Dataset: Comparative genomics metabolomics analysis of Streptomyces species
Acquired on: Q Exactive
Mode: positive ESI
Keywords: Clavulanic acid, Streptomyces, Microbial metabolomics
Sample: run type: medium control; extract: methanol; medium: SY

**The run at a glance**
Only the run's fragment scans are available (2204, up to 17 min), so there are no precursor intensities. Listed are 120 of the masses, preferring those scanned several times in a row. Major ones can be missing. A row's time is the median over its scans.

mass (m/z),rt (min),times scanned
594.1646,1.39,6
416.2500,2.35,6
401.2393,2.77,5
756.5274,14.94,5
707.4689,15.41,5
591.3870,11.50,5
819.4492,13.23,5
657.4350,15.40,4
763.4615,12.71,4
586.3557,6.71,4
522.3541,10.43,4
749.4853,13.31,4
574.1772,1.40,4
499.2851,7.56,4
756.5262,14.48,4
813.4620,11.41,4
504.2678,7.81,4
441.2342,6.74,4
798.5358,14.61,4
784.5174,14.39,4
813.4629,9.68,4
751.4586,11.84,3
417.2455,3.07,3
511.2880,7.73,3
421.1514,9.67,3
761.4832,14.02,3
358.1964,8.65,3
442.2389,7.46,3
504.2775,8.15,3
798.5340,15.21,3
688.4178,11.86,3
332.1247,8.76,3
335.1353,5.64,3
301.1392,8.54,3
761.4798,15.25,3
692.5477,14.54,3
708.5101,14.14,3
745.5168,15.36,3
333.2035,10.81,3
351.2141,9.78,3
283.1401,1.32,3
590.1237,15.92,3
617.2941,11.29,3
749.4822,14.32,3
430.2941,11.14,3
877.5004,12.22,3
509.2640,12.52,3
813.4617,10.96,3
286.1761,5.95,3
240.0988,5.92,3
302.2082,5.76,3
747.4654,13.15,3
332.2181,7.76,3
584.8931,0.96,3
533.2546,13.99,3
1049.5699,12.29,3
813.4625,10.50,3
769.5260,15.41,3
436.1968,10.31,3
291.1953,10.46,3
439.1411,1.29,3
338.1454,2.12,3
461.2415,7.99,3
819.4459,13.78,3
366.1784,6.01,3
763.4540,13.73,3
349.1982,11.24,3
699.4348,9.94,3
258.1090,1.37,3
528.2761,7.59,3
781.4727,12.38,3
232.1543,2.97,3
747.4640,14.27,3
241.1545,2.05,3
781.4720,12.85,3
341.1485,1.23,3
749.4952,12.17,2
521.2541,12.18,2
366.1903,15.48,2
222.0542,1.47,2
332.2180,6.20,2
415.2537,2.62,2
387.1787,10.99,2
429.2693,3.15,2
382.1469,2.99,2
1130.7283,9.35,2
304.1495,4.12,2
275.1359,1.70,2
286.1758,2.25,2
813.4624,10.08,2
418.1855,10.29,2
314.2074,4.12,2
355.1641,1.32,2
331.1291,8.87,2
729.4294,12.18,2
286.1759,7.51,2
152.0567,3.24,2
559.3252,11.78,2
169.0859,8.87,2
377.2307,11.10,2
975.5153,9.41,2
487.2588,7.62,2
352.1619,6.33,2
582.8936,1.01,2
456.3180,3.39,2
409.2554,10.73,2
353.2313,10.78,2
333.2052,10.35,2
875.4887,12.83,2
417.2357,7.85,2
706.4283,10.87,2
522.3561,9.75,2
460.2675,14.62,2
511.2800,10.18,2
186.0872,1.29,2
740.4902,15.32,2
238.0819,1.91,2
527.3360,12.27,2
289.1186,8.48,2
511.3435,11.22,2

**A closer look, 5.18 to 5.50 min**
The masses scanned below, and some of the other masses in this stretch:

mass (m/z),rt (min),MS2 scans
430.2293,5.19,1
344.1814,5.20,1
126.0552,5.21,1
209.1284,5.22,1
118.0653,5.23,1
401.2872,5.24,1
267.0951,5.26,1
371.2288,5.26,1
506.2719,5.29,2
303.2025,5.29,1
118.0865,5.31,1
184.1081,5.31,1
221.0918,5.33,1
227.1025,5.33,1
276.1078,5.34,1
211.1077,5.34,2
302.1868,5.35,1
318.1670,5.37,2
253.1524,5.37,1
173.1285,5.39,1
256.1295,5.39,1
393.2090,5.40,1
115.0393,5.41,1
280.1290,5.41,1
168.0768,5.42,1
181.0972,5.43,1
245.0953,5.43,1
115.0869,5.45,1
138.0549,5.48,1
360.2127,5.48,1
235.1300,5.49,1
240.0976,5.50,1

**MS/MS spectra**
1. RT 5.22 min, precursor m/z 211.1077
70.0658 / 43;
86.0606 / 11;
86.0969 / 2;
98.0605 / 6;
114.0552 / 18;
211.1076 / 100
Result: Tentatively Cyclic-Pro-hyp, O=C1C2CC(O)CN2C(=O)C2CCCN12 or a related isomer (C10H14N2O3, [M+H]+). Likely class: Carboxylic acids and derivatives.
Fragment ions: 70.0658 C4H8N+; 86.0606 C4H8NO+; 86.0969 C5H12N+; 98.0605 C5H8NO+; 114.0552 C5H8NO2+ (C5H7NO lost); 211.1076 C10H15N2O3+ (precursor)

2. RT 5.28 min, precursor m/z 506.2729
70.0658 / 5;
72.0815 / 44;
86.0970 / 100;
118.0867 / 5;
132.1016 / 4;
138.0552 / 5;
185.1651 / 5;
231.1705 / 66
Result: Best ion formula, uncertain: C22H40N3O10+.
Fragment ions: 70.0658 C4H8N+; 72.0815 C4H10N+; 86.0970 C5H12N+; 118.0867 C5H12NO2+; 132.1016 C6H14NO2+; 138.0552 C7H8NO2+; 185.1651 C10H21N2O+; 231.1705 C11H23N2O3+

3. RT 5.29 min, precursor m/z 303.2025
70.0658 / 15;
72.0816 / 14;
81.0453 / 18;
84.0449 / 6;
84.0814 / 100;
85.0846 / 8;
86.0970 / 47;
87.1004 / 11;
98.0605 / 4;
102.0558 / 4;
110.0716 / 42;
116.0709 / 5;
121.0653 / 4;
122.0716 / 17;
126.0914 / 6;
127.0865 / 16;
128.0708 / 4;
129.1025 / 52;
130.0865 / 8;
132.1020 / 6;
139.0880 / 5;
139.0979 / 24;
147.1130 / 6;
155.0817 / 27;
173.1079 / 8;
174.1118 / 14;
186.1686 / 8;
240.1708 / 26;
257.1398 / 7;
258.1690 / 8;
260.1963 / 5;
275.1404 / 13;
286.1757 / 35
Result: Best ion formula, uncertain: C13H27N4O4+. This ion alone may not settle the call.
Fragment ions: 70.0658 C4H8N+; 72.0816 C4H10N+; 81.0453 C4H5N2+; 84.0449 C4H6NO+; 84.0814 C5H10N+; 86.0970 C5H12N+; 98.0605 C5H8NO+; 102.0558 C4H8NO2+; 110.0716 C5H8N3+; 116.0709 C5H10NO2+; 121.0653 C8H9O+; 122.0716 C6H8N3+; 126.0914 C7H12NO+; 127.0865 C6H11N2O+; 128.0708 C6H10NO2+; 129.1025 C6H13N2O+; 130.0865 C6H12NO2+; 132.1020 C6H14NO2+; 139.0979 C6H11N4+; 147.1130 C6H15N2O2+; 155.0817 C7H11N2O2+; 173.1079 C11H13N2+; 240.1708 C12H22N3O2+ (CH5NO2 lost); 286.1757 C13H24N3O4+ (NH3 lost)

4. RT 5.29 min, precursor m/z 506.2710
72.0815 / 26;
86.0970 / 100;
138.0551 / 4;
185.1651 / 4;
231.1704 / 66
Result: Best ion formula, uncertain: C22H40N3O10+.
Fragment ions: 72.0815 C4H10N+; 86.0970 C5H12N+; 138.0551 C7H8NO2+; 185.1651 C10H21N2O+; 231.1704 C11H23N2O3+

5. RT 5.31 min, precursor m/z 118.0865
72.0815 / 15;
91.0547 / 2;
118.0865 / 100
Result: The ion is C5H12NO2+. Likely class: Carboxylic acids and derivatives.
Fragment ions: 72.0815 C4H10N+ (CH2O2 lost); 118.0865 C5H12NO2+ (precursor)

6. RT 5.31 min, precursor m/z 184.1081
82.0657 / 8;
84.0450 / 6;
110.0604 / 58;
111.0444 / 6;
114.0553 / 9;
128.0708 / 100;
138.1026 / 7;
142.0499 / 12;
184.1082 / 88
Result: The ion is C8H14N3O2+.
Fragment ions: 82.0657 C5H8N+; 84.0450 C4H6NO+; 110.0604 C6H8NO+ (C2H6N2O lost); 111.0444 C6H7O2+ (C2H7N3 lost); 114.0553 C5H8NO2+ (C3H6N2 lost); 128.0708 C6H10NO2+ (C2H4N2 lost); 138.1026 C7H12N3+ (CH2O2 lost); 184.1082 C8H14N3O2+ (precursor)

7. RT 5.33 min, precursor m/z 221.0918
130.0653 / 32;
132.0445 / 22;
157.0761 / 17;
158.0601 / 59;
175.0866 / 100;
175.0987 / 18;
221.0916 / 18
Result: Likely formula C11H12N2O3 ([M+H]+, ion C11H13N2O3+). Likely class: Indoles and derivatives.
Ranked candidates for C11H12N2O3 [M+H]+: Oxindolylalanine, NC(CC1C(=O)Nc2ccccc21)C(=O)O, p=0.52; O=C(O)C1CC2c3ccccc3NOC2N1, p=0.04; 2-(3-amino-2-oxo-3,4-dihydro-1H-quinolin-4-yl)acetic acid, NC1C(=O)Nc2ccccc2C1CC(=O)O, p=0.04; O=C(O)C1CC2(O)c3ccccc3NC2N1, p=0.03; none of these, p=0.37
Fragment ions: 130.0653 C9H8N+ (C2H5NO3 lost); 132.0445 C8H6NO+ (C3H7NO2 lost); 157.0761 C10H9N2+ (CH2O2 + H2O lost); 158.0601 C10H8NO+ (CH5NO2 lost); 175.0866 C10H11N2O+ (CH2O2 lost); 221.0916 C11H13N2O3+ (precursor)

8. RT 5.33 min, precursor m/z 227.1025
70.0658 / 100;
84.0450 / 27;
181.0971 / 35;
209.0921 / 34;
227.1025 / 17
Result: Tentatively Cyclo(Pro-Glu), O=C(O)CCC1NC(=O)C2CCCN2C1=O or a related isomer (C10H14N2O4, [M+H]+). Likely class: Carboxylic acids and derivatives.
Ranked candidates for C10H14N2O4 [M+H]+: Cyclo(Pro-Glu), O=C(O)CCC1NC(=O)C2CCCN2C1=O, p=0.37; CC(C(=O)O)N1CC(=O)N2CCCC2C1=O, p=0.04; none of these, p=0.59
Fragment ions: 70.0658 C4H8N+; 84.0450 C4H6NO+; 181.0971 C9H13N2O2+ (CH2O2 lost); 209.0921 C10H13N2O3+ (H2O lost); 227.1025 C10H15N2O4+ (precursor)

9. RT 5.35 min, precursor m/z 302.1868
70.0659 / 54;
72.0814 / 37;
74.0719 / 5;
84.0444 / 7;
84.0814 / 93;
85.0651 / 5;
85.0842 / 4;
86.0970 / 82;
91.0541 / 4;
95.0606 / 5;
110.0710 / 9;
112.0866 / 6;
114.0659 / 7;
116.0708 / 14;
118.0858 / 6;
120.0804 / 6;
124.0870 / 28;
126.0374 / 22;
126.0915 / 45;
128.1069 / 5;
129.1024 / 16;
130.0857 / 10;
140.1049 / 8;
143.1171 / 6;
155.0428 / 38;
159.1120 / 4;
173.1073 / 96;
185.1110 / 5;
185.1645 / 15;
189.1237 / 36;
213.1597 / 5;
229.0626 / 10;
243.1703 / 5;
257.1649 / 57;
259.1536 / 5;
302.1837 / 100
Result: Mass differences fit CH3NO to 257.1649. Small ions: 173.1073 C11H13N2+, 129.1024 C6H13N2O+, 128.1069 C7H14NO+, 126.0915 C7H12NO+, 124.0870 C6H10N3+, 120.0804 C8H10N+, 116.0708 C5H10NO2+, 114.0659 C4H8N3O+, 112.0866 C5H10N3+, 110.0710 C5H8N3+, 95.0606 C5H7N2+, 86.0970 C5H12N+, 84.0814 C5H10N+, 84.0444 C4H6NO+, 74.0719 C2H8N3+, 72.0814 C4H10N+, 70.0659 C4H8N+. Commonly read as 86.0970 (leucine or isoleucine immonium), 84.0814 (lysine or pipecolate immonium), 70.0659 (proline immonium), though other structures fit. Tentative formulas, best first: C17H24N3O2+ 0.12.

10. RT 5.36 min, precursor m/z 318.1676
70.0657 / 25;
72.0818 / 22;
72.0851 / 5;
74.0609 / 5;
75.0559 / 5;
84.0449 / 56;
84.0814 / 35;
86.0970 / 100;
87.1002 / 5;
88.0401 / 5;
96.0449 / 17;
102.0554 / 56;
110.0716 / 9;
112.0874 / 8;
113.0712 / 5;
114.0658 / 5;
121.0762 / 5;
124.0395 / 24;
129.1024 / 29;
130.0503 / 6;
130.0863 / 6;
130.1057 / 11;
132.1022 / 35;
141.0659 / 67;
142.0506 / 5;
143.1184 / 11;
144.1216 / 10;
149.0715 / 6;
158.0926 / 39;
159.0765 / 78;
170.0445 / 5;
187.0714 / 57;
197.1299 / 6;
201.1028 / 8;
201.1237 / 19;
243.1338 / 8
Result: Tentatively Gly-Glu-Leu, CC(C)CC(NC(=O)C(CCC(=O)O)NC(=O)CN)C(=O)O or a related isomer (C13H23N3O6, [M+H]+). Likely class: Carboxylic acids and derivatives.
Ranked candidates for C13H23N3O6 [M+H]+: Gly-Glu-Leu, CC(C)CC(NC(=O)C(CCC(=O)O)NC(=O)CN)C(=O)O, p=0.33; Gly-Glu-Ile, CCC(C)C(NC(=O)C(CCC(=O)O)NC(=O)CN)C(=O)O, p=0.09; none of these, p=0.58
Fragment ions: 70.0657 C4H8N+; 72.0818 C4H10N+; 74.0609 C3H8NO+; 75.0559 C2H7N2O+; 84.0449 C4H6NO+; 84.0814 C5H10N+; 86.0970 C5H12N+; 88.0401 C3H6NO2+; 96.0449 C5H6NO+; 102.0554 C4H8NO2+; 110.0716 C5H8N3+; 112.0874 C5H10N3+; 113.0712 C5H9N2O+; 114.0658 C4H8N3O+; 121.0762 C7H9N2+; 124.0395 C6H6NO2+; 129.1024 C6H13N2O+; 130.0503 C5H8NO3+; 130.0863 C6H12NO2+; 132.1022 C6H14NO2+; 141.0659 C6H9N2O2+; 142.0506 C6H8NO3+; 143.1184 C7H15N2O+; 149.0715 C8H9N2O+; 158.0926 C6H12N3O2+; 159.0765 C6H11N2O3+; 170.0445 C7H8NO4+; 187.0714 C7H11N2O4+; 201.1028 C12H13N2O+; 201.1237 C9H17N2O3+; 243.1338 C11H19N2O4+ (C2H5NO2 lost)

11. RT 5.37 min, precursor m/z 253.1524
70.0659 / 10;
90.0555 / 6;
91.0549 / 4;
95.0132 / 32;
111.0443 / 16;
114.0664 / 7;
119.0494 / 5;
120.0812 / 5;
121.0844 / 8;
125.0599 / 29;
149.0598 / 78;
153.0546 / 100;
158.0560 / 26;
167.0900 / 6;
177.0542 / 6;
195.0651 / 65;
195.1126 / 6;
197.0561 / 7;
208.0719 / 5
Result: Likely formula C11H22N2O3 ([M+Na]+, ion C11H22N2NaO3+). Likely class: Carboxylic acids and derivatives. This ion alone may not settle the call.
Fragment ions: 70.0659 C4H8N+; 90.0555 C3H8NO2+; 91.0549 C7H7+; 95.0132 C5H3O2+; 111.0443 C6H7O2+; 119.0494 C8H7O+; 120.0812 C8H10N+; 125.0599 C7H9O2+

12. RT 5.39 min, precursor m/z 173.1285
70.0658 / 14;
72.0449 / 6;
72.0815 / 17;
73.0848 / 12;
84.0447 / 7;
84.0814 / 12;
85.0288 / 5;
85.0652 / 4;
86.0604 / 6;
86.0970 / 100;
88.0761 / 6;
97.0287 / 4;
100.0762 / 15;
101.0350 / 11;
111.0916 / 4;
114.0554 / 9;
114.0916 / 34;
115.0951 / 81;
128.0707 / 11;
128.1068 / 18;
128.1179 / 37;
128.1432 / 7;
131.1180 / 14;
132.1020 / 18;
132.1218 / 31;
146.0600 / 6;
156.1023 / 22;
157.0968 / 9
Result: Likely formula C8H16N2O2 ([M+H]+, ion C8H17N2O2+).
Ranked candidates for C8H16N2O2 [M+H]+: N-(4-acetamidobutyl)acetamide, CC(=O)NCCCCNC(C)=O, p=0.10; CC(=O)C(=O)NCCCCCN (in silico), p=0.07; N-(4-aminobutyl)-3-oxobutanamide, CC(=O)CC(=O)NCCCCN, p=0.06; none of these, p=0.77
Fragment ions: 70.0658 C4H8N+; 72.0449 C3H6NO+; 72.0815 C4H10N+; 84.0447 C4H6NO+ (C4H11NO lost); 84.0814 C5H10N+ (C3H7NO2 lost); 85.0288 C4H5O2+ (C4H12N2 lost); 85.0652 C5H9O+ (C3H8N2O lost); 86.0604 C4H8NO+ (C4H9NO lost); 86.0970 C5H12N+ (C3H5NO2 lost); 88.0761 C4H10NO+ (C4H7NO lost); 100.0762 C5H10NO+ (C3H7NO lost); 101.0350 C3H5N2O2+ (C5H12 lost); 111.0916 C6H11N2+ (C2H6O2 lost); 114.0554 C5H8NO2+ (C3H9N lost); 114.0916 C6H12NO+ (C2H5NO lost); 128.0707 C6H10NO2+ (C2H7N lost); 128.1068 C7H14NO+ (CH3NO lost); 131.1180 C6H15N2O+ (C2H2O lost); 132.1020 C6H14NO2+ (C2H3N lost); 156.1023 C8H14NO2+ (NH3 lost); 157.0968 C7H13N2O2+ (CH4 lost)

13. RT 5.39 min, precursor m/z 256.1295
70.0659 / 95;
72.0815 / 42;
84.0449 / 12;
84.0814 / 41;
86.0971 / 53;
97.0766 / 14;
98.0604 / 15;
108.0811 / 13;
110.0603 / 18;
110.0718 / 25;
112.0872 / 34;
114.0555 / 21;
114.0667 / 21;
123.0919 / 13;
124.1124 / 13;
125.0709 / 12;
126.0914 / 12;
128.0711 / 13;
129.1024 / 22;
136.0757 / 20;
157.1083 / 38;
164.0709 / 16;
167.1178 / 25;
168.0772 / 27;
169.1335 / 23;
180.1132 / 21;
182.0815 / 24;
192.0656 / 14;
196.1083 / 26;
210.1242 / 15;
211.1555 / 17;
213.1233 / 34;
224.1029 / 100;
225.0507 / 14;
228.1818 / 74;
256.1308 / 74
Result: Best ion formula, uncertain: C11H18N3O4+. This ion alone may not settle the call.
Fragment ions: 70.0659 C4H8N+; 72.0815 C4H10N+; 84.0449 C4H6NO+; 84.0814 C5H10N+; 86.0971 C5H12N+; 97.0766 C5H9N2+; 98.0604 C5H8NO+; 108.0811 C7H10N+; 110.0603 C6H8NO+; 110.0718 C5H8N3+; 112.0872 C5H10N3+; 114.0555 C5H8NO2+; 114.0667 C4H8N3O+; 123.0919 C7H11N2+; 124.1124 C8H14N+; 125.0709 C6H9N2O+; 126.0914 C7H12NO+; 128.0711 C6H10NO2+; 129.1024 C6H13N2O+; 136.0757 C8H10NO+; 164.0709 C9H10NO2+ (C2H8N2O2 lost); 167.1178 C9H15N2O+ (C2H3NO3 lost); 168.0772 C7H10N3O2+ (C4H8O2 lost); 169.1335 C9H17N2O+ (C2HNO3 lost); 180.1132 C9H14N3O+ (C2H4O3 lost); 182.0815 C9H12NO3+ (C2H6N2O lost); 192.0656 C10H10NO3+; 196.1083 C9H14N3O2+ (C2H4O2 lost); 210.1242 C10H16N3O2+ (CH2O2 lost); 213.1233 C10H17N2O3+ (HNCO lost); 224.1029 C10H14N3O3+ (CH4O lost); 256.1308 C11H18N3O4+ (precursor)

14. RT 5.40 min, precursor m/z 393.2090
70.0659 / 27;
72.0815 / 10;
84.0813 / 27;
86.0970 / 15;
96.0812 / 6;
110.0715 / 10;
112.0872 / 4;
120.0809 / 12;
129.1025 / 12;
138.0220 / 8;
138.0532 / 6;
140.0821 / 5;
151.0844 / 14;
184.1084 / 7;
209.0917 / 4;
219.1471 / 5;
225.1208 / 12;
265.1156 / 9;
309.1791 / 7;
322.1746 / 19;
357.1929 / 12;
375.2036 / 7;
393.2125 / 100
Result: Small ions: 140.0821 C6H10N3O+, 129.1025 C6H13N2O+, 120.0809 C8H10N+, 112.0872 C5H10N3+, 110.0715 C5H8N3+, 96.0812 C6H10N+, 86.0970 C5H12N+, 84.0813 C5H10N+, 72.0815 C4H10N+, 70.0659 C4H8N+. Commonly read as 120.0809 (phenylalanine immonium), 110.0715 (histidine immonium), 86.0970 (leucine or isoleucine immonium), though other structures fit. Tentative formulas, best first: C14H29N6O7+ 0.17.

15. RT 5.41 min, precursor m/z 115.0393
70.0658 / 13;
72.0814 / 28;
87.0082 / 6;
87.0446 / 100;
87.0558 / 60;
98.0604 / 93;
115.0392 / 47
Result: Mass differences fit CO to 87.0446. Small ions: 87.0446 C4H7O2+, 87.0082 C3H3O3+.

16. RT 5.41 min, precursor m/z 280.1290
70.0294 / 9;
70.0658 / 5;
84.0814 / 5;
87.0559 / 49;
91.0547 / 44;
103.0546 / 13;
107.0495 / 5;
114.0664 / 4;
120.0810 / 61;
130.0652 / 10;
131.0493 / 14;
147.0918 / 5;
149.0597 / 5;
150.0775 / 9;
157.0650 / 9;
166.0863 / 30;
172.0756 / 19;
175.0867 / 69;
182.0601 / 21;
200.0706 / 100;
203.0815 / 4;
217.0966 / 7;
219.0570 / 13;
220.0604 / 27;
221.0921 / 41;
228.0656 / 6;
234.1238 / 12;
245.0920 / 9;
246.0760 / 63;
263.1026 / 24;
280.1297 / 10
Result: [M+H]+, C13H17N3O4, NC(=O)CC(N)C(=O)NC(Cc1ccccc1)C(=O)O, asparaginyl-phenylalanine [level 2]. Compound class: Organic acids and derivatives / Carboxylic acids and derivatives.
Fragment ions: 70.0294 C3H4NO+; 70.0658 C4H8N+; 84.0814 C5H10N+; 87.0559 C3H7N2O+; 91.0547 C7H7+ benzyl/tropylium; 103.0546 C8H7+; 107.0495 C7H7O+; 120.0810 C8H10N+ phenylalanine immonium; 130.0652 C9H8N+; 131.0493 C9H7O+; 147.0918 C9H11N2+; 149.0597 C9H9O2+; 157.0650 C11H9O+; 166.0863 C9H12NO2+; 172.0756 C11H10NO+; 175.0867 C10H11N2O+; 182.0601 C12H8NO+; 200.0706 C12H10NO2+; 203.0815 C11H11N2O2+ (C2H7NO2 lost); 217.0966 C12H13N2O2+ (CH5NO2 lost); 221.0921 C11H13N2O3+ (C2H5NO lost); 234.1238 C12H16N3O2+ (CH2O2 lost); 245.0920 C13H13N2O3+ (H2O + NH3 lost); 263.1026 C13H15N2O4+ (NH3 lost); 280.1297 C13H18N3O4+ (precursor)

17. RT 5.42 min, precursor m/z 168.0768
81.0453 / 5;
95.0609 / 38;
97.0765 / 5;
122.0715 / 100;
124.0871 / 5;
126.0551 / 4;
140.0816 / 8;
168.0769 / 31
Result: The ion is C7H10N3O2+.
Fragment ions: 81.0453 C4H5N2+ (C3H5NO2 lost); 95.0609 C5H7N2+ (C2H3NO2 lost); 97.0765 C5H9N2+ (C2HNO2 lost); 122.0715 C6H8N3+ (CH2O2 lost); 124.0871 C6H10N3+ (CO2 lost); 126.0551 C6H8NO2+ (CH2N2 lost); 140.0816 C6H10N3O+ (CO lost); 168.0769 C7H10N3O2+ (precursor)

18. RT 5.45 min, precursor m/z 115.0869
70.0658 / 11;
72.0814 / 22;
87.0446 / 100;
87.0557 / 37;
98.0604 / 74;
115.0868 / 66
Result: Likely formula C5H10N2O ([M+H]+, ion C5H11N2O+).
Ranked candidates for C5H10N2O [M+H]+: 1,3-diazepan-2-one, O=C1NCCCCN1, p=0.16; pyrrolidine-1-carboxamide, NC(=O)N1CCCC1, p=0.08; none of these, p=0.76
Fragment ions: 70.0658 C4H8N+ (CH3NO lost); 72.0814 C4H10N+ (HNCO lost); 87.0557 C3H7N2O+ (C2H4 lost); 98.0604 C5H8NO+ (NH3 lost); 115.0868 C5H11N2O+ (precursor)

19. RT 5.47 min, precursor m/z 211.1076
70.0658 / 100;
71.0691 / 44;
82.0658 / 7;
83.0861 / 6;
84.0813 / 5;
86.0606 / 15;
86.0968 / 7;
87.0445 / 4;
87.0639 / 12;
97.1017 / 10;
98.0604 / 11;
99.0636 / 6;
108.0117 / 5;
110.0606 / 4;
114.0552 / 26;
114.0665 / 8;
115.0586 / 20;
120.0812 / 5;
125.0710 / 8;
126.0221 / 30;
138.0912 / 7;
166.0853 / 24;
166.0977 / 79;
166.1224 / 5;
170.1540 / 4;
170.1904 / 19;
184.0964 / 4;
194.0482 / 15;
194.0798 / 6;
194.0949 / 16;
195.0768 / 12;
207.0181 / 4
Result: Likely formula C10H14N2O3 ([M+H]+, ion C10H15N2O3+).

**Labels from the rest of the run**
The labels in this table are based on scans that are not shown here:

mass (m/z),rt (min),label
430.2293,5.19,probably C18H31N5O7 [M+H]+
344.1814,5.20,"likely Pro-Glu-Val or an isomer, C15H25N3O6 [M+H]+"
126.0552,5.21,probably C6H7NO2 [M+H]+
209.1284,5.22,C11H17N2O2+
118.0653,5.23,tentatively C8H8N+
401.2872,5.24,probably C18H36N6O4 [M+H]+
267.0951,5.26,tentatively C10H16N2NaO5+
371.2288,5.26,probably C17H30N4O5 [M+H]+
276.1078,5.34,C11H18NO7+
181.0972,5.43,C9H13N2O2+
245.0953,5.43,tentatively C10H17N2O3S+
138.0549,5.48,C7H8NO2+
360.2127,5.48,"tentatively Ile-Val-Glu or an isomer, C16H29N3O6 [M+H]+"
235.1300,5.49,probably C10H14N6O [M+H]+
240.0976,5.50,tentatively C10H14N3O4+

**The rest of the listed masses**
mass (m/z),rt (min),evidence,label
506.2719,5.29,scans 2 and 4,tentatively C22H40N3O10+
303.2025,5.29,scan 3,tentatively C13H27N4O4+
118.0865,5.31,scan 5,C5H12NO2+
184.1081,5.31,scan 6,C8H14N3O2+
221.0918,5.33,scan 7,probably C11H12N2O3 [M+H]+
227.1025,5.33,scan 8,"tentatively Cyclo(Pro-Glu) or an isomer, C10H14N2O4 [M+H]+"
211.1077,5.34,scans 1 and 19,"tentatively Cyclic-Pro-hyp or an isomer, C10H14N2O3 [M+H]+"
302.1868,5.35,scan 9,unassigned
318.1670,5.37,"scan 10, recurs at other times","tentatively Gly-Glu-Leu or an isomer, C13H23N3O6 [M+H]+ (perhaps background, or a peak's tail)"
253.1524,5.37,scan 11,probably C11H22N2O3 [M+Na]+
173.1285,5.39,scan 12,probably C8H16N2O2 [M+H]+
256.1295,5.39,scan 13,tentatively C11H18N3O4+
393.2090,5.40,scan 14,unassigned
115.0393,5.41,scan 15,unassigned
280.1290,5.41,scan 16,"putatively asparaginyl-phenylalanine, C13H17N3O4 [M+H]+"
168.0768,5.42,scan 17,C7H10N3O2+
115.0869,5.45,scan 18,probably C5H10N2O [M+H]+